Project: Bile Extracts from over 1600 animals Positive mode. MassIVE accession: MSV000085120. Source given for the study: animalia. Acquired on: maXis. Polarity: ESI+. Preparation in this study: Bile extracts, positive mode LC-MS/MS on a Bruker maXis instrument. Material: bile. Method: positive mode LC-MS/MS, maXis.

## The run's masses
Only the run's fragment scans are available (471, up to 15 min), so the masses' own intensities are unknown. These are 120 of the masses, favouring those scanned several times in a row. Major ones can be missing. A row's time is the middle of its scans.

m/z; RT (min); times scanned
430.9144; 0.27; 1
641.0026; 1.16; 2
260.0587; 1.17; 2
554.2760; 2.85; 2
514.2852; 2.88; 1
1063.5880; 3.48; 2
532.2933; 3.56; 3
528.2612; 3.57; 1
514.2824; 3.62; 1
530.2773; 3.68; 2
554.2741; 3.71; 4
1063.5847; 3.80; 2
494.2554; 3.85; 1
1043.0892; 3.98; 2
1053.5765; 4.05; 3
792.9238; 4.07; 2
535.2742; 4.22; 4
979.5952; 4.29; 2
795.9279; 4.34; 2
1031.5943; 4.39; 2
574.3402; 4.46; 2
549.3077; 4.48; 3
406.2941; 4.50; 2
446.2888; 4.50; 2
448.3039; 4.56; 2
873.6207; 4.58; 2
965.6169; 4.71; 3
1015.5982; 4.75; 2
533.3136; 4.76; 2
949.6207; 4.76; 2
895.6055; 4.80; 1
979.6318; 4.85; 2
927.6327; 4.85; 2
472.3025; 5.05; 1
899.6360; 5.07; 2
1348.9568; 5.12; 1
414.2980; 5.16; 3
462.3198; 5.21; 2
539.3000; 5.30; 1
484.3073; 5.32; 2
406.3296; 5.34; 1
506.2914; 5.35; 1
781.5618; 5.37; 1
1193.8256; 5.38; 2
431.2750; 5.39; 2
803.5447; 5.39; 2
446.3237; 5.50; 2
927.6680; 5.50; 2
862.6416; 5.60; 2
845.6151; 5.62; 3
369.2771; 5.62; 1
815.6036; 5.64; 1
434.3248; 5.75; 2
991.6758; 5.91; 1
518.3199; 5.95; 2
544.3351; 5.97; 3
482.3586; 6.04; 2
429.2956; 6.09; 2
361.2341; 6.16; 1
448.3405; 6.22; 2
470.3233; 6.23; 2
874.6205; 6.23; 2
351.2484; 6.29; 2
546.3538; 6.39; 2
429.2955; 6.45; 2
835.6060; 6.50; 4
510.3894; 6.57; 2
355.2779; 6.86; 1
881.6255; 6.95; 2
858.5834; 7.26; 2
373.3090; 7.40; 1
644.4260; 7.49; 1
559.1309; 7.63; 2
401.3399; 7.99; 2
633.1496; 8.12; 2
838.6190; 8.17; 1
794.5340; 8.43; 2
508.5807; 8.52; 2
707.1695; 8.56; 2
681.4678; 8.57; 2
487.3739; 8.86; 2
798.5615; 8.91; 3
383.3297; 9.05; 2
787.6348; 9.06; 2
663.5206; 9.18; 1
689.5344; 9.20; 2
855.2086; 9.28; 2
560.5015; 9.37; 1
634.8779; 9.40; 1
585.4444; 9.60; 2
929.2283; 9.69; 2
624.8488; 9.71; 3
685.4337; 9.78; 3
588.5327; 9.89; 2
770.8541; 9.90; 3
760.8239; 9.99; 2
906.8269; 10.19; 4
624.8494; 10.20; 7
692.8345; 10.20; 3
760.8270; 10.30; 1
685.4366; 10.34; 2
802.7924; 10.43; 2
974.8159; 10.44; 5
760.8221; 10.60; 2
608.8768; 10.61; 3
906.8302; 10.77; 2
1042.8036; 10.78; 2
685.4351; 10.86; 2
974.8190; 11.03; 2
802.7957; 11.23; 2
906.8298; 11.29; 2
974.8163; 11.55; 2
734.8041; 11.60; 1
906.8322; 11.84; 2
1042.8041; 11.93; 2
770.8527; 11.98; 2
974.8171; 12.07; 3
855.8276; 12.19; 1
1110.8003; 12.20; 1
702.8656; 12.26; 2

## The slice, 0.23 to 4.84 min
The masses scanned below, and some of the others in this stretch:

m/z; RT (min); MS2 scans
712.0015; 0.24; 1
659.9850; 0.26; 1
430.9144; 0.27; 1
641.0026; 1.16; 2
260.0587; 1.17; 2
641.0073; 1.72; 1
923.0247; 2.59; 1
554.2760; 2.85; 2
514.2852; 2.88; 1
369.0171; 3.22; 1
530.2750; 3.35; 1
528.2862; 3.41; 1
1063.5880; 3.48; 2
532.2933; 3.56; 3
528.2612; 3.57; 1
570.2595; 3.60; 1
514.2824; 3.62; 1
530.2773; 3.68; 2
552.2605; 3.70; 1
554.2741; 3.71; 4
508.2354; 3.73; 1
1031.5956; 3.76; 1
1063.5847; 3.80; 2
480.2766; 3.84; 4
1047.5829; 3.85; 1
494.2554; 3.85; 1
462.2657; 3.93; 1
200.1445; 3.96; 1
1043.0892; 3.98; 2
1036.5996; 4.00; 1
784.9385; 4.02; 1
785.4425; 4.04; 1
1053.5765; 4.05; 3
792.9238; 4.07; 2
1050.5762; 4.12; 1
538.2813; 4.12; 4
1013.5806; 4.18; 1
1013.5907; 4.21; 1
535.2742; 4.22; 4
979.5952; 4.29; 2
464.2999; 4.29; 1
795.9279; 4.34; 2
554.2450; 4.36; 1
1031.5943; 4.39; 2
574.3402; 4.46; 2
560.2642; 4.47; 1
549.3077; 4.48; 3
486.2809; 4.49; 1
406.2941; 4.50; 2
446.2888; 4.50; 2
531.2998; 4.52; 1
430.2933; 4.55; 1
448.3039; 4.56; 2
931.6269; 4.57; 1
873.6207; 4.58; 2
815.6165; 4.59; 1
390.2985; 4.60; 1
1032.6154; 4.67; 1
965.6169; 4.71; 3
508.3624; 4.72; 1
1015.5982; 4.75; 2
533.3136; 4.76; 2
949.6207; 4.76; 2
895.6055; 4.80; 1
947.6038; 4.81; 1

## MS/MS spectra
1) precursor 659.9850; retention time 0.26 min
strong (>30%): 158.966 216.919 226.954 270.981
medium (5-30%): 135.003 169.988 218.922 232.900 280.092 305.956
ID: Likely inorganic or metal-containing ion. A better scan would help confirm this.

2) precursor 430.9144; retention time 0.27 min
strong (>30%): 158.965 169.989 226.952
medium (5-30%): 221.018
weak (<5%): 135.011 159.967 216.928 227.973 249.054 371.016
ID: Likely salt cluster ion.

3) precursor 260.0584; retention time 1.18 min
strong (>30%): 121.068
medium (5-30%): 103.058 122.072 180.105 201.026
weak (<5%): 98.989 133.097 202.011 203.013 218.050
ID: Ranked ion formulas (unconfirmed): C10H14NO5S+, score 0.19. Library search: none.

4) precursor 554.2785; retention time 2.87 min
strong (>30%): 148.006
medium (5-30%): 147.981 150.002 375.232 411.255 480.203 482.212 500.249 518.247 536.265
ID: Ion C26H45NNaO8S+, likely [M+Na]+ of C26H45NO8S; structure open. A better scan would help confirm this.
Peaks:
480.203: C22H35NNaO7S+ loss of C4H10O
536.265: C26H43NNaO7S+ loss of H2O
Candidates for C26H45NO8S [M+Na]+, with the chance of each:
CC(CCC(=O)NCCS(=O)(=O)O)C1CCC2C3C(O)CC4C(O)C(O)CCC4(C)C3CC(O)C12C, p=6%
CC(CCC(=O)NCCS(=O)(=O)O)C1CCC2(O)C3C(O)CC4CC(O)CC(O)C4(C)C3CCC12C, p=4%
other, p=90%

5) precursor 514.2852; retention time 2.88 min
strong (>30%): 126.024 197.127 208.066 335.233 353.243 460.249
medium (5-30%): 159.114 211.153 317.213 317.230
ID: Best ion formula, uncertain: C26H44NO7S+.
Peaks:
208.066: C7H14NO4S+
211.153: C13H23S+

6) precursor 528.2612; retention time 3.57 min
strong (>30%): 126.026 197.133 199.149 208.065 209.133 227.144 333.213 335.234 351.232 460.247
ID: Best ion formula, uncertain: C26H42NO8S+. Class: Steroids and steroid derivatives.
Peaks:
197.133: C15H17+
199.149: C15H19+
208.065: C7H14NO4S+
209.133: C16H17+
227.144: C16H19O+
351.232: C24H31O2+

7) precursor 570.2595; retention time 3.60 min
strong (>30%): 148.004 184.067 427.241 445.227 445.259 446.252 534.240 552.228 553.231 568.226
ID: Precursor loses 2 H2O to 534.240. Ranked ion formulas (unconfirmed): C30H40N3O6S+, score 0.13. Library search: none.

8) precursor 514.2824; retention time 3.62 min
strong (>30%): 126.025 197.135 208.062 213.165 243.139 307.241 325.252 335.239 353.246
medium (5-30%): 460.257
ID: [M+H]+ of C26H43NO7S; best candidate, uncertain: 7-oxo-taurodeoxycholate, CC(CCC(=O)NCCS(=O)(=O)O)C1CCC2C3C(=O)CC4CC(O)CCC4(C)C3CC(O)C12C. Class: Steroids and steroid derivatives.
Peaks:
197.135: C12H21S+
208.062: C10H10NO4+
213.165: C16H21+
243.139: C16H19O2+
307.241: C23H31+
325.252: C23H33O+
353.246: C24H33O2+
460.257: C26H38NO4S+ loss of 3 H2O
Candidates for C26H43NO7S [M+H]+, with the chance of each:
7-oxo-taurodeoxycholate, CC(CCC(=O)NCCS(=O)(=O)O)C1CCC2C3C(=O)CC4CC(O)CCC4(C)C3CC(O)C12C, p=65%
other, p=35%

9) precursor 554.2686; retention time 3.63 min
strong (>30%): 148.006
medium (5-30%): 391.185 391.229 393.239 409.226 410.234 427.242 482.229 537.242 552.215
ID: Ion C26H45NNaO8S+, likely [M+Na]+ of C26H45NO8S; structure open. Class: Steroids and steroid derivatives. A better scan would help confirm this.
Peaks:
148.006: C4H6NO3S+

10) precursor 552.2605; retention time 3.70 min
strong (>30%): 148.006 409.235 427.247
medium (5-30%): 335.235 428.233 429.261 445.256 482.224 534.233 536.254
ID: Best ion formula, uncertain: C26H43NNaO8S+. Class: Steroids and steroid derivatives.
Peaks:
148.006: C4H6NO3S+
428.233: C18H38NO8S+
429.261: C24H38NaO5+

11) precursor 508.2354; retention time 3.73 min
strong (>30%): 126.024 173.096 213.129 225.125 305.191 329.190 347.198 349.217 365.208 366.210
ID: No formula scored well. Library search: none.

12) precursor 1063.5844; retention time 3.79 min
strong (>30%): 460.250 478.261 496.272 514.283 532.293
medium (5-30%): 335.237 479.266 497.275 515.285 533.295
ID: Ion formula C52H91N2O16S2+; adduct and structure open. Class: Steroids and steroid derivatives.

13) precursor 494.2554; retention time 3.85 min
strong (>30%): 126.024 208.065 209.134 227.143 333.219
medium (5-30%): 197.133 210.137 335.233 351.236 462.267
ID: Ion formula C26H40NO6S+; adduct and structure open. Class: Steroids and steroid derivatives. A better scan would help confirm this.
Peaks:
197.133: C15H17+
208.065: C7H14NO4S+
209.134: C16H17+
227.143: C16H19O+
333.219: C24H29O+

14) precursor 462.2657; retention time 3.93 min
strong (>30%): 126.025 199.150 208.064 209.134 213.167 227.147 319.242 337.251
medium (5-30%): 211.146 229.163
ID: Best ion formula, uncertain: C26H40NO4S+.
Peaks:
208.064: C7H14NO4S+
209.134: C16H17+
213.167: C13H25S+
227.147: C13H23OS+
229.163: C13H25OS+
319.242: C24H31+
337.251: C24H33O+

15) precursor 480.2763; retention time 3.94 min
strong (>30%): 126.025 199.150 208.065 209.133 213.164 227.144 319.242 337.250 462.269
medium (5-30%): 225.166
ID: Ion formula C26H42NO5S+; adduct and structure open. Class: Steroids and steroid derivatives.
Peaks:
199.150: C15H19+
208.065: C7H14NO4S+
209.133: C16H17+
213.164: C16H21+
227.144: C16H19O+
319.242: C24H31+
462.269: C26H40NO4S+ loss of H2O

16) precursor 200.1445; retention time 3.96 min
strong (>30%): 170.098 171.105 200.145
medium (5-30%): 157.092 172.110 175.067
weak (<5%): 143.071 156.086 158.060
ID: Best ion formula, uncertain: C14H18N+. A better scan would help confirm this.
Peaks:
170.098: C12H12N+ loss of C2H6
200.145: C14H18N+ (precursor)

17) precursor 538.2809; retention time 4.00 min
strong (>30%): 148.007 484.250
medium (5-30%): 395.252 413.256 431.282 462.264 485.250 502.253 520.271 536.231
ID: Ion formula C26H45NNaO7S+; adduct and structure open.
Peaks:
148.007: C4H6NO3S+
462.264: C24H41NNaO4S+ loss of C2H4O3
520.271: C26H43NNaO6S+ loss of H2O

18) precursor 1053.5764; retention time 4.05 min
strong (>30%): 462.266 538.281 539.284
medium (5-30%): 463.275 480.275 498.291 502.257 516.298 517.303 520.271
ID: Ion formula C52H90N2NaO14S2+; adduct and structure open. Class: Steroids and steroid derivatives.

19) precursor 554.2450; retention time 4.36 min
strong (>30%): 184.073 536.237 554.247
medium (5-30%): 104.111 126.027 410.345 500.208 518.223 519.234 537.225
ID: Precursor loses NH3 to 537.225, H2O to 536.237, 2 H2O to 518.223. Ranked ion formulas (unconfirmed): C27H37N3NaO8+, score 0.35. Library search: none.

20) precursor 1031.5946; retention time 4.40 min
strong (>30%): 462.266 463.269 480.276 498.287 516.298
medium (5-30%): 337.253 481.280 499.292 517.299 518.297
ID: Ion formula C52H91N2O14S2+; adduct and structure open. Class: Steroids and steroid derivatives.

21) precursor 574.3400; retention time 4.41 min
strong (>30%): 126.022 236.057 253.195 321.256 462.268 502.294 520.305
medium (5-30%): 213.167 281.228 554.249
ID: [M+H]+ of C29H51NO8S; probably CC(CCC(O)C(C)C(=O)NCCS(=O)(=O)O)C1CCC2C3C(O)CC4CC(O)CCC4(C)C3CC(O)C12C or a near isomer. Class: Steroids and steroid derivatives.
Peaks:
126.022: C2H8NO3S+
213.167: C13H25S+
236.057: C11H10NO5+
253.195: C19H25+
462.268: C26H40NO4S+
Candidates for C29H51NO8S [M+H]+, with the chance of each:
CC(CCC(O)C(C)C(=O)NCCS(=O)(=O)O)C1CCC2C3C(O)CC4CC(O)CCC4(C)C3CC(O)C12C, p=31%
other, p=69%

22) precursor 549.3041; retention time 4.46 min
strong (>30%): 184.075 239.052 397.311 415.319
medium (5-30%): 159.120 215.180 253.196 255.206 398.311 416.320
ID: No formula scored well. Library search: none.

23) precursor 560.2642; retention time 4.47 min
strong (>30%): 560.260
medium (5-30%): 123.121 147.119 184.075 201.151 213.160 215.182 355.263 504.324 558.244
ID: No formula scored well. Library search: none.

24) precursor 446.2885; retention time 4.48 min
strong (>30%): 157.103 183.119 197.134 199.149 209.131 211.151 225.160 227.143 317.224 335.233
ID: Ion formula C26H40NO5+; adduct and structure open. Another ion of the same compound would help confirm this.

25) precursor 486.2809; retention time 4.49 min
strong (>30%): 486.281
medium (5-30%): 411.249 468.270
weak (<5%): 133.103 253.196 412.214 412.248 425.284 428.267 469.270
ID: Best ion formula, uncertain: C26H41NNaO6+.
Peaks:
133.103: C10H13+
253.196: C19H25+
411.249: C24H36NaO4+ loss of C2H5NO2
412.214: C22H31NNaO5+ loss of C4H10O
468.270: C26H39NNaO5+ loss of H2O
486.281: C26H41NNaO6+ (precursor)

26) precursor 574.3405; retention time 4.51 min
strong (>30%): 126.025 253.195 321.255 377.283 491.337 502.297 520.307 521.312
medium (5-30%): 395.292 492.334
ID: [M+H]+ of C29H51NO8S: CC(CCC(O)C(C)C(=O)NCCS(=O)(=O)O)C1CCC2C3C(O)CC4CC(O)CCC4(C)C3CC(O)C12C, or an isomer much like it. Class: Steroids and steroid derivatives.
Peaks:
253.195: C19H25+
377.283: C27H37O+
395.292: C27H39O2+
Candidates for C29H51NO8S [M+H]+, with the chance of each:
CC(CCC(O)C(C)C(=O)NCCS(=O)(=O)O)C1CCC2C3C(O)CC4CC(O)CCC4(C)C3CC(O)C12C, p=29%
other, p=71%

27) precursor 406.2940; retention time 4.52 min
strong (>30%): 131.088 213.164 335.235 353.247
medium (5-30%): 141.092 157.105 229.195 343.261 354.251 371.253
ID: Ion C24H40NO4+, likely [M+NH4]+ of C24H36O4; structure open. Class: Steroids and steroid derivatives.
Peaks:
141.092: C8H13O2+
213.164: C16H21+
229.195: C17H25+
335.235: C24H31O+
343.261: C23H35O2+ loss of CH5NO2
353.247: C24H33O2+ loss of 2 H2O + NH3
Candidates, with the chance of each:
3,12-Diketocholanic acid, CC(CCC(=O)O)C1CCC2C3CCC4CC(=O)CCC4(C)C3CC(=O)C12C as [M+NH4]+, p=11%
CC(CCC(N)=O)C1CCC2C3C(O)CC4CC(O)CCC4(C)C3CC(=O)C12C as [M+H]+, p=4%
other, p=85%

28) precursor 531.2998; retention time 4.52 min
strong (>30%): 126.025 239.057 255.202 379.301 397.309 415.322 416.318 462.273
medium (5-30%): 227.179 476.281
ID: Best ion formula, uncertain: C27H47O8S+. Class: Steroids and steroid derivatives. A better scan would help confirm this.
Peaks:
227.179: C17H23+
379.301: C24H43OS+
415.322: C24H47O3S+

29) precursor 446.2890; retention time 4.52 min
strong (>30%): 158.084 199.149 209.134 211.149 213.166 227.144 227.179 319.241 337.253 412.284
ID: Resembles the [M+H-H2O]+ spectrum of glycocholic acid (CC(CCC(=O)NCC(=O)O)C1CCC2C3C(O)CC4CC(O)CCC4(C)C3CC(O)C12C, m/z 448.3057); the precursor differs by -H2. That gives C26H40NO5+.
Peaks:
199.149: C15H19+
209.134: C16H17+
211.149: C16H19+
213.166: C16H21+
227.144: C16H19O+
227.179: C17H23+
319.241: C24H31+
337.253: C24H33O+

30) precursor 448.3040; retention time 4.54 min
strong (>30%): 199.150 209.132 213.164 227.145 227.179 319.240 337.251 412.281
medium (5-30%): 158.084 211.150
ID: Ion formula C26H42NO5+; adduct and structure open. Class: Steroids and steroid derivatives.
Peaks:
199.150: C15H19+
209.132: C16H17+
211.150: C16H19+
213.164: C16H21+
227.145: C16H19O+
227.179: C17H23+
319.240: C24H31+
337.251: C24H33O+

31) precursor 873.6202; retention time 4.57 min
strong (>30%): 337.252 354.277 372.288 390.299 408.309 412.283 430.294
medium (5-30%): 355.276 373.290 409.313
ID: Ion C50H85N2O10+, likely [M+NH4]+ of C50H81NO10; structure open.
Peaks:
355.276: C23H35N2O+
Candidates, with the chance of each:
CC(CCC(=O)NCC(=O)OC1CCC2(C)C(C1)CC(O)C1C2CC(O)C2(C)C(C(C)CCC(=O)O)CCC12)C1CCC2C3C(O)CC4CC(O)CCC4(C)C3CC(O)C12C as [M+NH4]+, p=20%
CC(CCC(=O)NC(O)C(O)NC(=O)CCC(C)C1CCC2C3C(O)CC4CC(O)CCC4(C)C3CC(O)C12C)C1CCC2C3C(O)CC4CC(O)CCC4(C)C3CC(O)C12C as [M+H]+ (in silico), p=6%
CC(CCC(=O)OC1CCC2(C)C(C1)CC(O)C1C2CC(O)C2(C)C(C(C)CCC(=O)NCC(=O)O)CCC12)C1CCC2C3C(O)CC4CC(O)CCC4(C)C3CC(O)C12C as [M+NH4]+, p=5%
other, p=69%

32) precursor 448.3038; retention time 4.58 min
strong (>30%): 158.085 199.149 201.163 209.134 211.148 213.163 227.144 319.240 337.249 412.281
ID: [M+H-H2O]+ of C26H43NO6; best candidate, uncertain: glycocholic acid, CC(CCC(=O)NCC(=O)O)C1CCC2C3C(O)CC4CC(O)CCC4(C)C3CC(O)C12C.
Peaks:
199.149: C15H19+
201.163: C15H21+
209.134: C16H17+
211.148: C16H19+
213.163: C16H21+
227.144: C16H19O+
319.240: C24H31+
Candidates for C26H43NO6 [M+H-H2O]+, with the chance of each:
glycocholic acid, CC(CCC(=O)NCC(=O)O)C1CCC2C3C(O)CC4CC(O)CCC4(C)C3CC(O)C12C, p=69%
CC(CCC(=O)NCC(=O)O)C1CCC2C3(O)CCC4CC(O)CCC4(C)C3CC(O)C12C, p=3%
other, p=28%

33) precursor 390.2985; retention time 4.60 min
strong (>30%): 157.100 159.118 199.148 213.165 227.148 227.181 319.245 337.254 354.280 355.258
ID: Ion formula C24H40NO3+; adduct and structure open. Class: Steroids and steroid derivatives.
Peaks:
157.100: C12H13+
159.118: C12H15+
199.148: C15H19+
213.165: C16H21+
227.181: C17H23+
319.245: C24H31+
337.254: C24H33O+ loss of 2 H2O + NH3
354.280: C24H36NO+ loss of 2 H2O

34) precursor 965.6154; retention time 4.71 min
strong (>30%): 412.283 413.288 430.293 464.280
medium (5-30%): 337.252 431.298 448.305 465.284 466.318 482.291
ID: Ion C54H93O10S2+, likely [2M+H]+ of C27H46O5S; structure open. Another ion of the same compound would help confirm this.
Peaks:
337.252: C24H33O+

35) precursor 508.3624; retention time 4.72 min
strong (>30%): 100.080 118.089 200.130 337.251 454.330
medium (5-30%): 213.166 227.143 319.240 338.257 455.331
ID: [M+H]+ of C29H49NO6: Val-CA, CC(C)C(NC(=O)CCC(C)C1CCC2C3C(O)CC4CC(O)CCC4(C)C3CC(O)C12C)C(=O)O, or an isomer much like it.

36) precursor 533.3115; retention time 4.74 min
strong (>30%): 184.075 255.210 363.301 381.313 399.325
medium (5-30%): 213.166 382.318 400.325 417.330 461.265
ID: No formula scored well. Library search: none.

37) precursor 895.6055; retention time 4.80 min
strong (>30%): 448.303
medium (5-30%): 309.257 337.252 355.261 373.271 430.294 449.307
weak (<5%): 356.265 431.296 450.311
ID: Best ion formula, uncertain: C52H83N2O10+. Class: Steroids and steroid derivatives.
Peaks:
355.261: C19H35N2O4+

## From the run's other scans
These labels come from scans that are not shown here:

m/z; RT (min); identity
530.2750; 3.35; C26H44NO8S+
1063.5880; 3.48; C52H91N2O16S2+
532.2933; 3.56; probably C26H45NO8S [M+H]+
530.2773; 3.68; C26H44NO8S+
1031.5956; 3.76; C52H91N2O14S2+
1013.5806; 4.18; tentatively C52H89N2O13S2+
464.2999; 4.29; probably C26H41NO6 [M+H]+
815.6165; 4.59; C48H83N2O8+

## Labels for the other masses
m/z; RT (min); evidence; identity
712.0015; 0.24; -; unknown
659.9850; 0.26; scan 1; probably an inorganic or metal-containing ion
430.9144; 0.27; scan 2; probably a salt cluster ion
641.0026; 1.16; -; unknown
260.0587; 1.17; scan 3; unknown
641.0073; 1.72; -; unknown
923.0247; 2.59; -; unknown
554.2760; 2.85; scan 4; probably C26H45NO8S [M+Na]+
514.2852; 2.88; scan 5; tentatively C26H44NO7S+
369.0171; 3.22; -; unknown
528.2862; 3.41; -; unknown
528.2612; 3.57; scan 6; tentatively C26H42NO8S+
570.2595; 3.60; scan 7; unknown
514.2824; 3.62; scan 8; tentatively 7-oxo-taurodeoxycholate, C26H43NO7S [M+H]+
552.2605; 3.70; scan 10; tentatively C26H43NNaO8S+
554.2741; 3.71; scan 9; probably C26H45NO8S [M+Na]+
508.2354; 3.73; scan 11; unknown
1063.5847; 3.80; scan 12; C52H91N2O16S2+
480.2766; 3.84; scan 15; C26H42NO5S+
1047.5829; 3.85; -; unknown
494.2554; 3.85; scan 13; probably C26H40NO6S+
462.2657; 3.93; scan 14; tentatively C26H40NO4S+
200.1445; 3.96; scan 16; tentatively C14H18N+
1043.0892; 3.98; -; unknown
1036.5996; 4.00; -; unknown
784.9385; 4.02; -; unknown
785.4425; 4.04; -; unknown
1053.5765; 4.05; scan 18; C52H90N2NaO14S2+
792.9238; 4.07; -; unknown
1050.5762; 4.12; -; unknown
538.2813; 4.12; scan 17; C26H45NNaO7S+
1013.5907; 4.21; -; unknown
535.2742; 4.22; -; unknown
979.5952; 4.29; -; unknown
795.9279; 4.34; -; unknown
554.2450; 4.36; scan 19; unknown
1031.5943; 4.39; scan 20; C52H91N2O14S2+
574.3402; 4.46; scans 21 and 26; likely CC(CCC(O)C(C)C(=O)NCCS(=O)(=O)O)C1CCC2C3C(O)CC4CC(O)CCC4(C)C3CC(O)C12C or an isomer, C29H51NO8S [M+H]+
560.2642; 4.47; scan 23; unknown
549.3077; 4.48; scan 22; unknown
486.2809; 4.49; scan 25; tentatively C26H41NNaO6+
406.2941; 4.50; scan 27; probably C24H36O4 [M+NH4]+
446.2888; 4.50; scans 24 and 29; probably C26H40NO5+
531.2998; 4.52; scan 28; tentatively C27H47O8S+
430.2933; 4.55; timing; probably [M+H-2H2O]+ of the molecule that gives 448.3039 (tentatively glycocholic acid)
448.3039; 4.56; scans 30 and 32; tentatively glycocholic acid, C26H43NO6 [M+H-H2O]+
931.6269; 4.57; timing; probably [2M+H]+ of the molecule that gives 448.3039 (tentatively glycocholic acid)
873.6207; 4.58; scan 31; probably C50H81NO10 [M+NH4]+
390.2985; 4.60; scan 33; C24H40NO3+
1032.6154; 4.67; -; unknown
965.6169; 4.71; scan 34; probably C27H46O5S [2M+H]+
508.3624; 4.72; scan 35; likely Val-CA or an isomer, C29H49NO6 [M+H]+
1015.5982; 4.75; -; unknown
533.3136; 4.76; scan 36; unknown
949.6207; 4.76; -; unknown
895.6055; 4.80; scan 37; tentatively C52H83N2O10+
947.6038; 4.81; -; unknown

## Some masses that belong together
- At 4.56 min, 3 masses probably come from one molecule, tentatively glycocholic acid (C26H43NO6): 448.3039 [M+H-H2O]+, 430.2933 [M+H-2H2O]+ and 931.6269 [2M+H]+.